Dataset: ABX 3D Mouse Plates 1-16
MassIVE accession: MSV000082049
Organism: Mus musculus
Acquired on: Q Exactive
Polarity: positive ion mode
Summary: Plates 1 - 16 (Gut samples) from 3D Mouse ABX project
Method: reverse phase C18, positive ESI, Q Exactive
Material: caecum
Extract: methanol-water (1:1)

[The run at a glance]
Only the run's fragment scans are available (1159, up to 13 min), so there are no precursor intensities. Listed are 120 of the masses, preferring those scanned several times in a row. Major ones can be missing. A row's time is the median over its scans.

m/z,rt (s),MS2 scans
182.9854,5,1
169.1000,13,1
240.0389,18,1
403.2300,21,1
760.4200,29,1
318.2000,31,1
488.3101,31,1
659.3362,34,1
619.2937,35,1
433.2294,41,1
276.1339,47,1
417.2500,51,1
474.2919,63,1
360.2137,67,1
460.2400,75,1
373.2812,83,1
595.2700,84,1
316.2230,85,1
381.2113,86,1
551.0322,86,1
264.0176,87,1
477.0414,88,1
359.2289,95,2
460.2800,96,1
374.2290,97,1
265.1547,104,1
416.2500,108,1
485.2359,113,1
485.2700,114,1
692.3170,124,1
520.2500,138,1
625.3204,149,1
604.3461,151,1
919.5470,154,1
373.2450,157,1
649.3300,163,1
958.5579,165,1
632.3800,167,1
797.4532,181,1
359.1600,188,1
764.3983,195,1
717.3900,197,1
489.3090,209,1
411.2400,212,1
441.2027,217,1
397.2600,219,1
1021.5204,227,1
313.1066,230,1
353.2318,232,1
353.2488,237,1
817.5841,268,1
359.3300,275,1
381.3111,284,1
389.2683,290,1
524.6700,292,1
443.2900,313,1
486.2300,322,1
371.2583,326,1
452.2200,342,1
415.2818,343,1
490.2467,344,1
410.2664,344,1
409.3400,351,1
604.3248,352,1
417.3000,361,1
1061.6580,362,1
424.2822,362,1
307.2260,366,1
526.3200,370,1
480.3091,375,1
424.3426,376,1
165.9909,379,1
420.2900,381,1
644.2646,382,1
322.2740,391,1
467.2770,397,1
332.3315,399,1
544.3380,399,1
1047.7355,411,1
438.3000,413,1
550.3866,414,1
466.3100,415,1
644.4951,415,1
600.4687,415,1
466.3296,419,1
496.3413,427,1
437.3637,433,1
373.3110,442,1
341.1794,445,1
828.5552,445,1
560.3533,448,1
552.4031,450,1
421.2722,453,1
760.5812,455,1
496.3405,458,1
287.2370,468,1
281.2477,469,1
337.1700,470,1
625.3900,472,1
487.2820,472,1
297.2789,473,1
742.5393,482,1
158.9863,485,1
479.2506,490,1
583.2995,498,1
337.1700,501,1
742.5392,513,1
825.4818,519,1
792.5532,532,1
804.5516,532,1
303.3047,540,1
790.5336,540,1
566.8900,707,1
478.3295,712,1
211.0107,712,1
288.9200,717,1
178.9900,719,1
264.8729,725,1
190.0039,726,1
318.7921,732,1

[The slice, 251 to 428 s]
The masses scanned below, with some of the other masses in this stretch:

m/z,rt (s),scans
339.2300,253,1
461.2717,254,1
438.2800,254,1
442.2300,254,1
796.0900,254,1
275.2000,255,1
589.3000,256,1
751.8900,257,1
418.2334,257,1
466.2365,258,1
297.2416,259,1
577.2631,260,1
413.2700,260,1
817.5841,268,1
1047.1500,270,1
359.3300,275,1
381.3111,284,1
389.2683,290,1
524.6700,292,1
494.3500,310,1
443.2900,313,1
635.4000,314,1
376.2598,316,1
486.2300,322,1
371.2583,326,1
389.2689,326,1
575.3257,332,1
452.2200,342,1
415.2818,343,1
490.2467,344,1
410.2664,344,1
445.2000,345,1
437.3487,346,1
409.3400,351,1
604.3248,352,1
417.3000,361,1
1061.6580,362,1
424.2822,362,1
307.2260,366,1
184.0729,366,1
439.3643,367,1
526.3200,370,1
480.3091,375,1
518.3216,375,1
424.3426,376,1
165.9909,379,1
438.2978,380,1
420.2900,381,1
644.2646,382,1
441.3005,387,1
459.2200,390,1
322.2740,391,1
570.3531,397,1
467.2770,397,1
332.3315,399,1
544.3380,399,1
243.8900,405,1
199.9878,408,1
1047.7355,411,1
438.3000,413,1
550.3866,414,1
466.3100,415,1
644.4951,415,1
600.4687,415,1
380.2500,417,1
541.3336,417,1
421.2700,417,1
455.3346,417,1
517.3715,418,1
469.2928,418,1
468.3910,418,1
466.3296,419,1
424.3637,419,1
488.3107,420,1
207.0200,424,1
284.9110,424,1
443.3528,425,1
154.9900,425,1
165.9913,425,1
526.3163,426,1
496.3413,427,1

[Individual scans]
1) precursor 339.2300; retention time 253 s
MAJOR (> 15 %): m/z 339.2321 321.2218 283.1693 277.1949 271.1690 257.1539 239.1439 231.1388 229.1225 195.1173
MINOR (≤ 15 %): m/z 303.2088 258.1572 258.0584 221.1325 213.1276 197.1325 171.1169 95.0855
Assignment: Best ion formula, uncertain: C23H31O2+. (p = 0.81).
Assigned peaks: 95.0855 = C7H11+; 171.1169 = C13H15+ loss of C10H16O2; 195.1173 = C15H15+ loss of C8H16O2; 197.1325 = C15H17+ loss of C8H14O2; 213.1276 = C15H17O+ loss of C8H14O; 221.1325 = C17H17+ loss of C6H14O2; 229.1225 = C15H17O2+ loss of C8H14; 231.1388 = C15H19O2+ loss of C8H12; 239.1439 = C17H19O+ loss of C6H12O; 257.1539 = C17H21O2+ loss of C6H10; 271.1690 = C18H23O2+ loss of C5H8; 277.1949 = C21H25+ loss of C2H6O2; 283.1693 = C19H23O2+ loss of C4H8; 321.2218 = C23H29O+ loss of H2O; 339.2321 = C23H31O2+ (precursor)

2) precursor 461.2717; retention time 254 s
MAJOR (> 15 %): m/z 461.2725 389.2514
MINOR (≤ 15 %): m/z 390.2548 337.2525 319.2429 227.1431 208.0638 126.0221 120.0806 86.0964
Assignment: Likely formula C21H42O9 ([M+Na]+, ion C21H42NaO9+). A better scan would help confirm this. (p = 0.91).
Assigned peaks: 389.2514 = C18H38NaO7+ loss of C3H4O2; 461.2725 = C21H42NaO9+ (precursor)
Structure candidates for C21H42O9 [M+Na]+, most likely first: CCCCCCOCCOCCOCCOCCOCCOCCOCCC(=O)O: 35%; CC(O)COC(C)COC(C)COC(C)COC(C)COC(C)COCCC(=O)O: 15%; not listed: 50%

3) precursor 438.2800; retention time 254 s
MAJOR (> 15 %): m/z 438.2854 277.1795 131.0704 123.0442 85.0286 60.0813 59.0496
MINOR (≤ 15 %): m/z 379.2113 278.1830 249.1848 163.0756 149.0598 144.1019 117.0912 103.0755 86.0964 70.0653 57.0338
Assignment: Low-mass fragments fit 131.0704 C6H11O3+, 123.0442 C7H7O2+, 103.0755 C5H11O2+, 85.0286 C4H5O2+, 60.0813 C3H10N+, 59.0496 C3H7O+. Commonly read as 85.0286 (the acylcarnitine marker), though other structures fit. No formula scored well. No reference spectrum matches.

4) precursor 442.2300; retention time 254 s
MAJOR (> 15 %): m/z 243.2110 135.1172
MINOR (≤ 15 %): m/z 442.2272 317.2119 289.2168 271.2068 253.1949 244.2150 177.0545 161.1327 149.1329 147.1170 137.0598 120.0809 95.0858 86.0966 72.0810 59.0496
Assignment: Low-mass fragments fit 135.1172 C10H15+, 120.0809 C8H10N+, 95.0858 C7H11+, 86.0966 C5H12N+, 59.0496 C3H7O+. No formula scored well. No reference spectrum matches.

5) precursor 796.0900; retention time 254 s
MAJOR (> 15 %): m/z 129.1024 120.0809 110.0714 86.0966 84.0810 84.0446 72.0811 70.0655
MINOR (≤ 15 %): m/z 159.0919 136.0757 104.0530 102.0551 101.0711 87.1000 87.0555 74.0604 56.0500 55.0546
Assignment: Low-mass fragments fit 159.0919 C10H11N2+, 129.1024 C6H13N2O+, 120.0809 C8H10N+, 110.0714 C5H8N3+, 102.0551 C4H8NO2+, 101.0711 C4H9N2O+, 87.0555 C3H7N2O+, 86.0966 C5H12N+, 84.0810 C5H10N+, 84.0446 C4H6NO+, 74.0604 C3H8NO+, 72.0811 C4H10N+, 70.0655 C4H8N+, 56.0500 C3H6N+, 55.0546 C4H7+. Commonly read as 120.0809 (phenylalanine immonium), 110.0714 (histidine immonium), 86.0966 (leucine or isoleucine immonium), though other structures fit. No formula scored well. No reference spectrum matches.

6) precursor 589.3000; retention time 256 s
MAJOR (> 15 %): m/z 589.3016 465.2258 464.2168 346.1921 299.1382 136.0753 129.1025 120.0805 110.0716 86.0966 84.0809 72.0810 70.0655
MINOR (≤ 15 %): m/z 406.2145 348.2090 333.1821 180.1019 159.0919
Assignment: Best ion formula, uncertain: C33H41N4O6+. (p = 0.59).
Assigned peaks: 70.0655 = C4H8N+; 72.0810 = C4H10N+; 84.0809 = C5H10N+; 86.0966 = C5H12N+; 110.0716 = C5H8N3+; 120.0805 = C8H10N+; 129.1025 = C6H13N2O+; 136.0753 = C8H10NO+; 159.0919 = C10H11N2+; 180.1019 = C10H14NO2+; 299.1382 = C17H19N2O3+; 333.1821 = C18H25N2O4+; 346.1921 = C22H24N3O+; 464.2168 = C26H30N3O5+ loss of C7H11NO; 589.3016 = C33H41N4O6+ (precursor)
Structure candidates for C33H40N4O6 [M+H]+, most likely first: CC=C1C(=CC2=NC(=Cc3[nH]c(CC4NC(=O)C(CC)=C4C)c(C)c3CCC(=O)O)C(CCC(=O)O)=C2C)NC(=O)C1C (in silico): 11%; not listed: 89%

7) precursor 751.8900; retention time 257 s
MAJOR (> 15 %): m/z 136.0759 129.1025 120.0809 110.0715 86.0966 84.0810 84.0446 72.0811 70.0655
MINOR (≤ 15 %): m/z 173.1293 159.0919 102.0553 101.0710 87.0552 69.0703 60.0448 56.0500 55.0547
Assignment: Low-mass fragments fit 159.0919 C10H11N2+, 136.0759 C8H10NO+, 129.1025 C6H13N2O+, 120.0809 C8H10N+, 110.0715 C5H8N3+, 102.0553 C4H8NO2+, 101.0710 C4H9N2O+, 87.0552 C3H7N2O+, 86.0966 C5H12N+, 84.0810 C5H10N+, 84.0446 C4H6NO+, 72.0811 C4H10N+, 70.0655 C4H8N+, 69.0703 C5H9+, 60.0448 C2H6NO+, 56.0500 C3H6N+, 55.0547 C4H7+. Commonly read as 136.0759 (tyrosine immonium), 120.0809 (phenylalanine immonium), 110.0715 (histidine immonium), though other structures fit. No formula scored well. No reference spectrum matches.

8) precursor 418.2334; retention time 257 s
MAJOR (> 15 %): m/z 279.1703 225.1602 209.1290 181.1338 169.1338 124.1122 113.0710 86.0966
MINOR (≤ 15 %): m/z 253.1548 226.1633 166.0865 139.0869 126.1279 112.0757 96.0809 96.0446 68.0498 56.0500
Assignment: Formula candidates: C22H32N3O5+ 0.62. Top candidate: [M+H]+ of C22H31N3O5. Under C22H32N3O5+: assigned product ions: 279.1703 C15H23N2O3+, 253.1548 C13H21N2O3+, 225.1602 C12H21N2O2+, 209.1290 C11H17N2O2+, 181.1338 C10H17N2O+, 169.1338 C9H17N2O+, 166.0865 C9H12NO2+, 139.0869 C7H11N2O+, 126.1279 C8H16N+, 124.1122 C8H14N+, 113.0710 C5H9N2O+, 112.0757 C6H10NO+, 96.0809 C6H10N+, 96.0446 C5H6NO+, 86.0966 C5H12N+, 68.0498 C4H6N+, 56.0500 C3H6N+. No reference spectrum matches.

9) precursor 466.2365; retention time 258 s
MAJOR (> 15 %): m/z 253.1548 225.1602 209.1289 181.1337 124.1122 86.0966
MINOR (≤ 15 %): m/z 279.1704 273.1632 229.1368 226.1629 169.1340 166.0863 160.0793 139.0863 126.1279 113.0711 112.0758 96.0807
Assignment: Low-mass fragments fit 169.1340 C9H17N2O+, 126.1279 C8H16N+, 124.1122 C8H14N+, 113.0711 C5H9N2O+, 112.0758 C6H10NO+, 86.0966 C5H12N+. Commonly read as 86.0966 (leucine or isoleucine immonium), though other structures fit. Formula candidates: C23H36N3O5S+ 0.47. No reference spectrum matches.

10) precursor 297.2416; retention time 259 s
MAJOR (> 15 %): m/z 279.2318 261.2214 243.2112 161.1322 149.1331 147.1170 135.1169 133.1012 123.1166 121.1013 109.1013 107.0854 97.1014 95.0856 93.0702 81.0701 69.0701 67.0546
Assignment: A weak lead: FA 18:1;O2, C18H34O4, [M+H-H2O]+. (p = 0.55).
Assigned peaks: 67.0546 = C5H7+; 69.0701 = C5H9+; 81.0701 = C6H9+; 93.0702 = C7H9+; 95.0856 = C7H11+; 97.1014 = C7H13+; 107.0854 = C8H11+ loss of C10H22O3; 109.1013 = C8H13+ loss of C10H20O3; 121.1013 = C9H13+ loss of C9H20O3; 123.1166 = C9H15+ loss of C9H18O3; 133.1012 = C10H13+; 135.1169 = C10H15+ loss of C8H18O3; 147.1170 = C11H15+; 149.1331 = C11H17+ loss of C7H16O3; 161.1322 = C12H17+; 243.2112 = C18H27+ loss of 3 H2O; 261.2214 = C18H29O+ loss of 2 H2O; 279.2318 = C18H31O2+ loss of H2O

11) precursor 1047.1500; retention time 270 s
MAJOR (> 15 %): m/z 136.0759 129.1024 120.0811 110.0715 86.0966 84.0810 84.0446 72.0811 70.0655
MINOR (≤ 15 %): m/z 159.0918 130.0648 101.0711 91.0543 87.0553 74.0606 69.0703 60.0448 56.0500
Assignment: Low-mass fragments fit 159.0918 C10H11N2+, 136.0759 C8H10NO+, 129.1024 C6H13N2O+, 120.0811 C8H10N+, 110.0715 C5H8N3+, 101.0711 C4H9N2O+, 86.0966 C5H12N+, 84.0810 C5H10N+, 84.0446 C4H6NO+, 74.0606 C3H8NO+, 72.0811 C4H10N+, 70.0655 C4H8N+, 60.0448 C2H6NO+, 56.0500 C3H6N+. Commonly read as 136.0759 (tyrosine immonium), 120.0811 (phenylalanine immonium), 110.0715 (histidine immonium), though other structures fit. No formula scored well. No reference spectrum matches.

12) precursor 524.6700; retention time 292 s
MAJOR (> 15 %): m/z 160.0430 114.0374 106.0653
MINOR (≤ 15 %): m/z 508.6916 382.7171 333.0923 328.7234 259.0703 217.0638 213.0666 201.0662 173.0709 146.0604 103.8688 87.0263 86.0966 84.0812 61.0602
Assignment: Low-mass fragments fit 106.0653 C7H8N+, 86.0966 C5H12N+. No formula scored well. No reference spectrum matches.

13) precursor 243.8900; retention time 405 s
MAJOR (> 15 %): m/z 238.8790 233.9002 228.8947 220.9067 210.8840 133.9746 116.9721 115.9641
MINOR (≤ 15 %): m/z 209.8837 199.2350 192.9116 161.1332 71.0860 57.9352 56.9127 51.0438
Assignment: Reads as inorganic or metal-containing ion. (p = 0.80)

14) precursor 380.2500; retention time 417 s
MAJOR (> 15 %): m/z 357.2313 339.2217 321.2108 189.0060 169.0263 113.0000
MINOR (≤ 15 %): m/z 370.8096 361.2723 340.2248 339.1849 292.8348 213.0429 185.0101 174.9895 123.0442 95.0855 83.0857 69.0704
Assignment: Low-mass fragments fit 123.0442 C7H7O2+, 95.0855 C7H11+, 83.0857 C6H11+, 69.0704 C5H9+. No formula scored well. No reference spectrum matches.

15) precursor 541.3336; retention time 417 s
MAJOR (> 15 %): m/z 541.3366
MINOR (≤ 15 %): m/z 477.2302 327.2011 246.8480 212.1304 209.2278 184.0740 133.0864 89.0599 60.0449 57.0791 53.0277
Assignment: Best ion formula, uncertain: C25H51NO9P+. What was isolated is the M+1 isotope of that ion.

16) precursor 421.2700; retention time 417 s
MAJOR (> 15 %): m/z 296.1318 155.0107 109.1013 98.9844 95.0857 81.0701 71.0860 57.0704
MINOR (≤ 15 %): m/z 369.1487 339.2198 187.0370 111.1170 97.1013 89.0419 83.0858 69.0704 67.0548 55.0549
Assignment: Best ion formula, uncertain: C21H42O6P+. A better scan would help confirm this. (p = 0.71).
Assigned peaks: 55.0549 = C4H7+; 57.0704 = C4H9+; 67.0548 = C5H7+; 69.0704 = C5H9+; 71.0860 = C5H11+; 81.0701 = C6H9+; 83.0858 = C6H11+; 95.0857 = C7H11+; 97.1013 = C7H13+; 98.9844 = H4O4P+; 109.1013 = C8H13+; 111.1170 = C8H15+; 155.0107 = C3H8O5P+; 187.0370 = C4H12O6P+
Structure candidates for C21H41O6P [M+H]+, most likely first: CPA(18:0/0:0), CCCCCCCCCCCCCCCCCC(=O)OCC1COP(=O)(O)O1: 26%; not listed: 74%

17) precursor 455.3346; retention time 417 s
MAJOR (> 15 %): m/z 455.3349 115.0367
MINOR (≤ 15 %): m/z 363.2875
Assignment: Likely formula C24H48O6 ([M+Na]+, ion C24H48NaO6+). (p = 1.00).
Assigned peaks: 115.0367 = C3H8NaO3+; 363.2875 = C21H40NaO3+ loss of C3H8O3; 455.3349 = C24H48NaO6+ (precursor)

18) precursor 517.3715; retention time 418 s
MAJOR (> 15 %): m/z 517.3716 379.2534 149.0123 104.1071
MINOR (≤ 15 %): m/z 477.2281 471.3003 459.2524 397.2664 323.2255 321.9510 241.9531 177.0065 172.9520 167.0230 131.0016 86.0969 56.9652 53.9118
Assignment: Low-mass fragments fit 104.1071 C5H14NO+, 86.0969 C5H12N+. Commonly read as 104.1071 (choline), though other structures fit. No formula scored well. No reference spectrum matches.

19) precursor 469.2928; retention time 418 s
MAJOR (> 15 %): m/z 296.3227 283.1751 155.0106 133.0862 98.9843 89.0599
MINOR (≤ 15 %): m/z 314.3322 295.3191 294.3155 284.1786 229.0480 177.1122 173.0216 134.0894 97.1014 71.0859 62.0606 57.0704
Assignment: A weak lead: LPG O-16:1, C22H45O8P, [M+H]+. (p = 0.66).
Assigned peaks: 57.0704 = C4H9+; 71.0859 = C5H11+; 89.0599 = C4H9O2+; 97.1014 = C7H13+; 98.9843 = H4O4P+; 133.0862 = C6H13O3+; 155.0106 = C3H8O5P+; 173.0216 = C3H10O6P+; 177.1122 = C8H17O4+; 229.0480 = C6H14O7P+

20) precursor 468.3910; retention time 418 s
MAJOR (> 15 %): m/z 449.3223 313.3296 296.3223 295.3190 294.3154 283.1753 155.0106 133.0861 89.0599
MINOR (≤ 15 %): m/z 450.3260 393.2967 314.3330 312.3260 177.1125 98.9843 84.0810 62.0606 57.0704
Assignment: Best ion formula, uncertain: C24H54NO7+. A better scan would help confirm this.

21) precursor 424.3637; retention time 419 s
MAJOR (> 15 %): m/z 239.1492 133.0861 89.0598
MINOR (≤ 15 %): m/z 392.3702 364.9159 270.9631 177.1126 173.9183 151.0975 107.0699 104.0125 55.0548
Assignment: [M+NH4]+ of C22H46O6; probably Laureth-5, CCCCCCCCCCCCOCCOCCOCCOCCOCCO or a near isomer. (p = 0.77). Class: Organooxygen compounds.
Assigned peaks: 239.1492 = C10H23O6+ loss of C12H27N
Structure candidates for C22H46O6 [M+NH4]+, most likely first: Laureth-5, CCCCCCCCCCCCOCCOCCOCCOCCOCCO: 48%; CCCCCCCCCCC(C)OCCOCCOCCOCCOCCO: 17%; CCCCCCCCCC(CC)OCCOCCOCCOCCOCCO: 9%; CCCCCCCC(CCCC)OCCOCCOCCOCCOCCO: 4%; not listed: 22%

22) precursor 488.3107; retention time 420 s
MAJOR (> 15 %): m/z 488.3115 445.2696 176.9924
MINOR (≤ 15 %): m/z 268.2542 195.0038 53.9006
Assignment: Likely formula C23H48NO6P ([M+Na]+, ion C23H48NNaO6P+). (p = 0.96).
Assigned peaks: 176.9924 = C3H7NaO5P+; 195.0038 = C3H9NaO6P+; 445.2696 = C21H43NaO6P+ loss of C2H5N; 488.3115 = C23H48NNaO6P+ (precursor)

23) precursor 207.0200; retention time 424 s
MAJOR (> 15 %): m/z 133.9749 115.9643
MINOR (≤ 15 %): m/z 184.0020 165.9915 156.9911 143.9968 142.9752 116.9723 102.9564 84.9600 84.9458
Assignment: Reads as inorganic or metal-containing ion. A better scan would help confirm this. (p = 0.78)

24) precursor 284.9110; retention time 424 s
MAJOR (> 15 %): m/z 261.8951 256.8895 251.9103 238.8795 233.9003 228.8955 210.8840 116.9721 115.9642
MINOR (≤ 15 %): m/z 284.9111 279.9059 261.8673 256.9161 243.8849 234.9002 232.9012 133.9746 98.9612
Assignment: Reads as inorganic or metal-containing ion. (p = 0.80)

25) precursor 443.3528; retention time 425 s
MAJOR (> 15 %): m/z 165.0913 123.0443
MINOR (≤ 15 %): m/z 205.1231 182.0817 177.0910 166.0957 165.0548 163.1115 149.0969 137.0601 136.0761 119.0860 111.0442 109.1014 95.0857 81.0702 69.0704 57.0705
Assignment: Best ion formula, uncertain: C29H47O3+. (p = 0.59).
Assigned peaks: 69.0704 = C5H9+; 81.0702 = C6H9+; 95.0857 = C7H11+; 109.1014 = C8H13+; 111.0442 = C6H7O2+; 123.0443 = C7H7O2+; 137.0601 = C8H9O2+; 149.0969 = C10H13O+; 165.0548 = C9H9O3+; 165.0913 = C10H13O2+; 205.1231 = C13H17O2+
Structure candidates for C29H46O3 [M+H]+, most likely first: CC(C)=CCCC(C)=CCCC(C)=CCCC(C)(O)CCc1c(C)c(C)c(O)c(O)c1C: 10%; CC(C)=CCCC(C)=CCCC(C)=CCCC(C)(O)CCc1c(C)c(O)c(C)c(C)c1O: 10%; CC(C)=CCCC(C)=CCCC(C)=CCCC(C)(O)CCc1c(C)c(C)c(C)c(O)c1O: 10%; CCC(C)=CCCC(C)=CCCC(C)=CCC(C)(O)CCc1c(C)c(O)c(C)c(C)c1O: 4%; not listed: 66%

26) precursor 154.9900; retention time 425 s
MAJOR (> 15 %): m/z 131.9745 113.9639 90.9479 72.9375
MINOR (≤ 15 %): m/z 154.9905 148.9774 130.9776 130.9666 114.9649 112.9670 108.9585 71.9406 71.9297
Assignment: Reads as inorganic or metal-containing ion. (p = 0.80)

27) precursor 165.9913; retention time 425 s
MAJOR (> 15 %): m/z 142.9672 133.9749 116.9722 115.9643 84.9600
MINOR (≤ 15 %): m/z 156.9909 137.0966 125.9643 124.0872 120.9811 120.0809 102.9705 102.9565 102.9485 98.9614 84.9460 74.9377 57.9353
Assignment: Reads as inorganic or metal-containing ion. (p = 0.80)

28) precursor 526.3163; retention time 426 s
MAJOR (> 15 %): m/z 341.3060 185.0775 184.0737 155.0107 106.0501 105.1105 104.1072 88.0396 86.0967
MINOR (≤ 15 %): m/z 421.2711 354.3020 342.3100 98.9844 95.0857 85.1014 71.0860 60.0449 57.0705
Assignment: A weak lead: LPS 18:0, C24H48NO9P, [M+H]+. (p = 0.91).
Assigned peaks: 57.0705 = C4H9+; 60.0449 = C2H6NO+; 71.0860 = C5H11+; 85.1014 = C6H13+; 86.0967 = C5H12N+; 88.0396 = C3H6NO2+; 95.0857 = C7H11+; 98.9844 = H4O4P+; 104.1072 = C5H14NO+; 106.0501 = C3H8NO3+; 155.0107 = C3H8O5P+; 184.0737 = C5H15NO4P+; 341.3060 = C21H41O3+ loss of C3H8NO6P; 354.3020 = C21H40NO3+ loss of C3H9O6P; 421.2711 = C21H42O6P+ loss of C3H7NO3

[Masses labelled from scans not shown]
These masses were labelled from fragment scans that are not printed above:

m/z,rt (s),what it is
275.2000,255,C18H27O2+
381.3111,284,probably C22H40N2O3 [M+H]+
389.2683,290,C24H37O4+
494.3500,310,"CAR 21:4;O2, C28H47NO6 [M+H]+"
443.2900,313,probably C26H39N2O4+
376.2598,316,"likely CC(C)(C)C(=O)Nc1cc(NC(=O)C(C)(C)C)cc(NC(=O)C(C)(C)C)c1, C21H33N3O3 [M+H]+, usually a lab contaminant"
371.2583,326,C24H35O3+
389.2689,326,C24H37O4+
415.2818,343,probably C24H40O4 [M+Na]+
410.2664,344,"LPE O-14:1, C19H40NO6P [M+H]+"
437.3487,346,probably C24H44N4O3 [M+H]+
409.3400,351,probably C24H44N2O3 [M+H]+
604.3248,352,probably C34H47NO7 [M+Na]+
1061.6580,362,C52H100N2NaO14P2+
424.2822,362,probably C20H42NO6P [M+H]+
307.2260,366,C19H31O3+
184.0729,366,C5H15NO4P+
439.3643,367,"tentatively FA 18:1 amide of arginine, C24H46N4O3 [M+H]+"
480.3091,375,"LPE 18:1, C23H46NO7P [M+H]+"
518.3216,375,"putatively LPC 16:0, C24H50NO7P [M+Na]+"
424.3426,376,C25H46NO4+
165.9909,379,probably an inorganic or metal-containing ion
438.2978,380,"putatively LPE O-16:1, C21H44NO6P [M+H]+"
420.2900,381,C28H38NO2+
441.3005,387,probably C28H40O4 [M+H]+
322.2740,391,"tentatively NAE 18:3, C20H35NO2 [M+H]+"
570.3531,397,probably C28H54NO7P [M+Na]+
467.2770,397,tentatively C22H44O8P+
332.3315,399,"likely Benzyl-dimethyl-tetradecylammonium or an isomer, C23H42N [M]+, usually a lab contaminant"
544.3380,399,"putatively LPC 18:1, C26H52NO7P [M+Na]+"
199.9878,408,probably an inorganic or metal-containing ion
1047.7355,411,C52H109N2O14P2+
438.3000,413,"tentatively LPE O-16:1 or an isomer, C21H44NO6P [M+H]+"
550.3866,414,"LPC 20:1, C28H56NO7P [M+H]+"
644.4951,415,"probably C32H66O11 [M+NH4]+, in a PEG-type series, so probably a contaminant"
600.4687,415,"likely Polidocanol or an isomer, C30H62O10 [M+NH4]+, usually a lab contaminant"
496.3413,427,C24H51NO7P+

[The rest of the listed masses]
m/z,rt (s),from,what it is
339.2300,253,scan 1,tentatively C23H31O2+
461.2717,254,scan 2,probably C21H42O9 [M+Na]+
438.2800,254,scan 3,unknown
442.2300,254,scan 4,unknown
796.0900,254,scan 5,unknown
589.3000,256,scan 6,tentatively C33H41N4O6+
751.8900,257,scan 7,unknown
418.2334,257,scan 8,unknown
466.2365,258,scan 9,unknown
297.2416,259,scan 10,"tentatively FA 18:1;O2, C18H34O4 [M+H-H2O]+"
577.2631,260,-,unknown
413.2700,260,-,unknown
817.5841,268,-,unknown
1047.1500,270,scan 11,unknown
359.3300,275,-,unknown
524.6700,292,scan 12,unknown
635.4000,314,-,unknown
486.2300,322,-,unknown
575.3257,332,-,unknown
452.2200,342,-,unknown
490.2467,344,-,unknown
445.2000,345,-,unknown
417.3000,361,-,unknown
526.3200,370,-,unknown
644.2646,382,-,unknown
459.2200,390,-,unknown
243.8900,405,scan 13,probably an inorganic or metal-containing ion
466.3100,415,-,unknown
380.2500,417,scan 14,unknown
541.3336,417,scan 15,perhaps an isotope peak of C25H51NO9P+
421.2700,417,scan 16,tentatively C21H42O6P+
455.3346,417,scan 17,probably C24H48O6 [M+Na]+
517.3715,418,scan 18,unknown
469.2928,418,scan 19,"tentatively LPG O-16:1, C22H45O8P [M+H]+"
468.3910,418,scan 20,"tentatively C24H54NO7+, in a PEG-type series, so probably a contaminant"
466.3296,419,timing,probably [M+H]+ of the molecule that gives 488.3107 (C23H48NO6P)
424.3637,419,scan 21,"likely Laureth-5 or an isomer, C22H46O6 [M+NH4]+, usually a lab contaminant"
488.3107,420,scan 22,probably C23H48NO6P [M+Na]+
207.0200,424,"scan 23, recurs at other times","probably an inorganic or metal-containing ion (perhaps background, or a peak's tail)"
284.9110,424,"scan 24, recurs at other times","probably an inorganic or metal-containing ion (perhaps background, or a peak's tail)"
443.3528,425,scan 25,tentatively C29H47O3+
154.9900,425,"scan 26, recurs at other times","probably an inorganic or metal-containing ion (perhaps background, or a peak's tail)"
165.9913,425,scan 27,probably an inorganic or metal-containing ion
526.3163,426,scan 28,"tentatively LPS 18:0, C24H48NO9P [M+H]+"

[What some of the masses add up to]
- At 420 s, 2 masses probably come from one molecule, C23H48NO6P: 488.3107 [M+Na]+ and 466.3296 [M+H]+.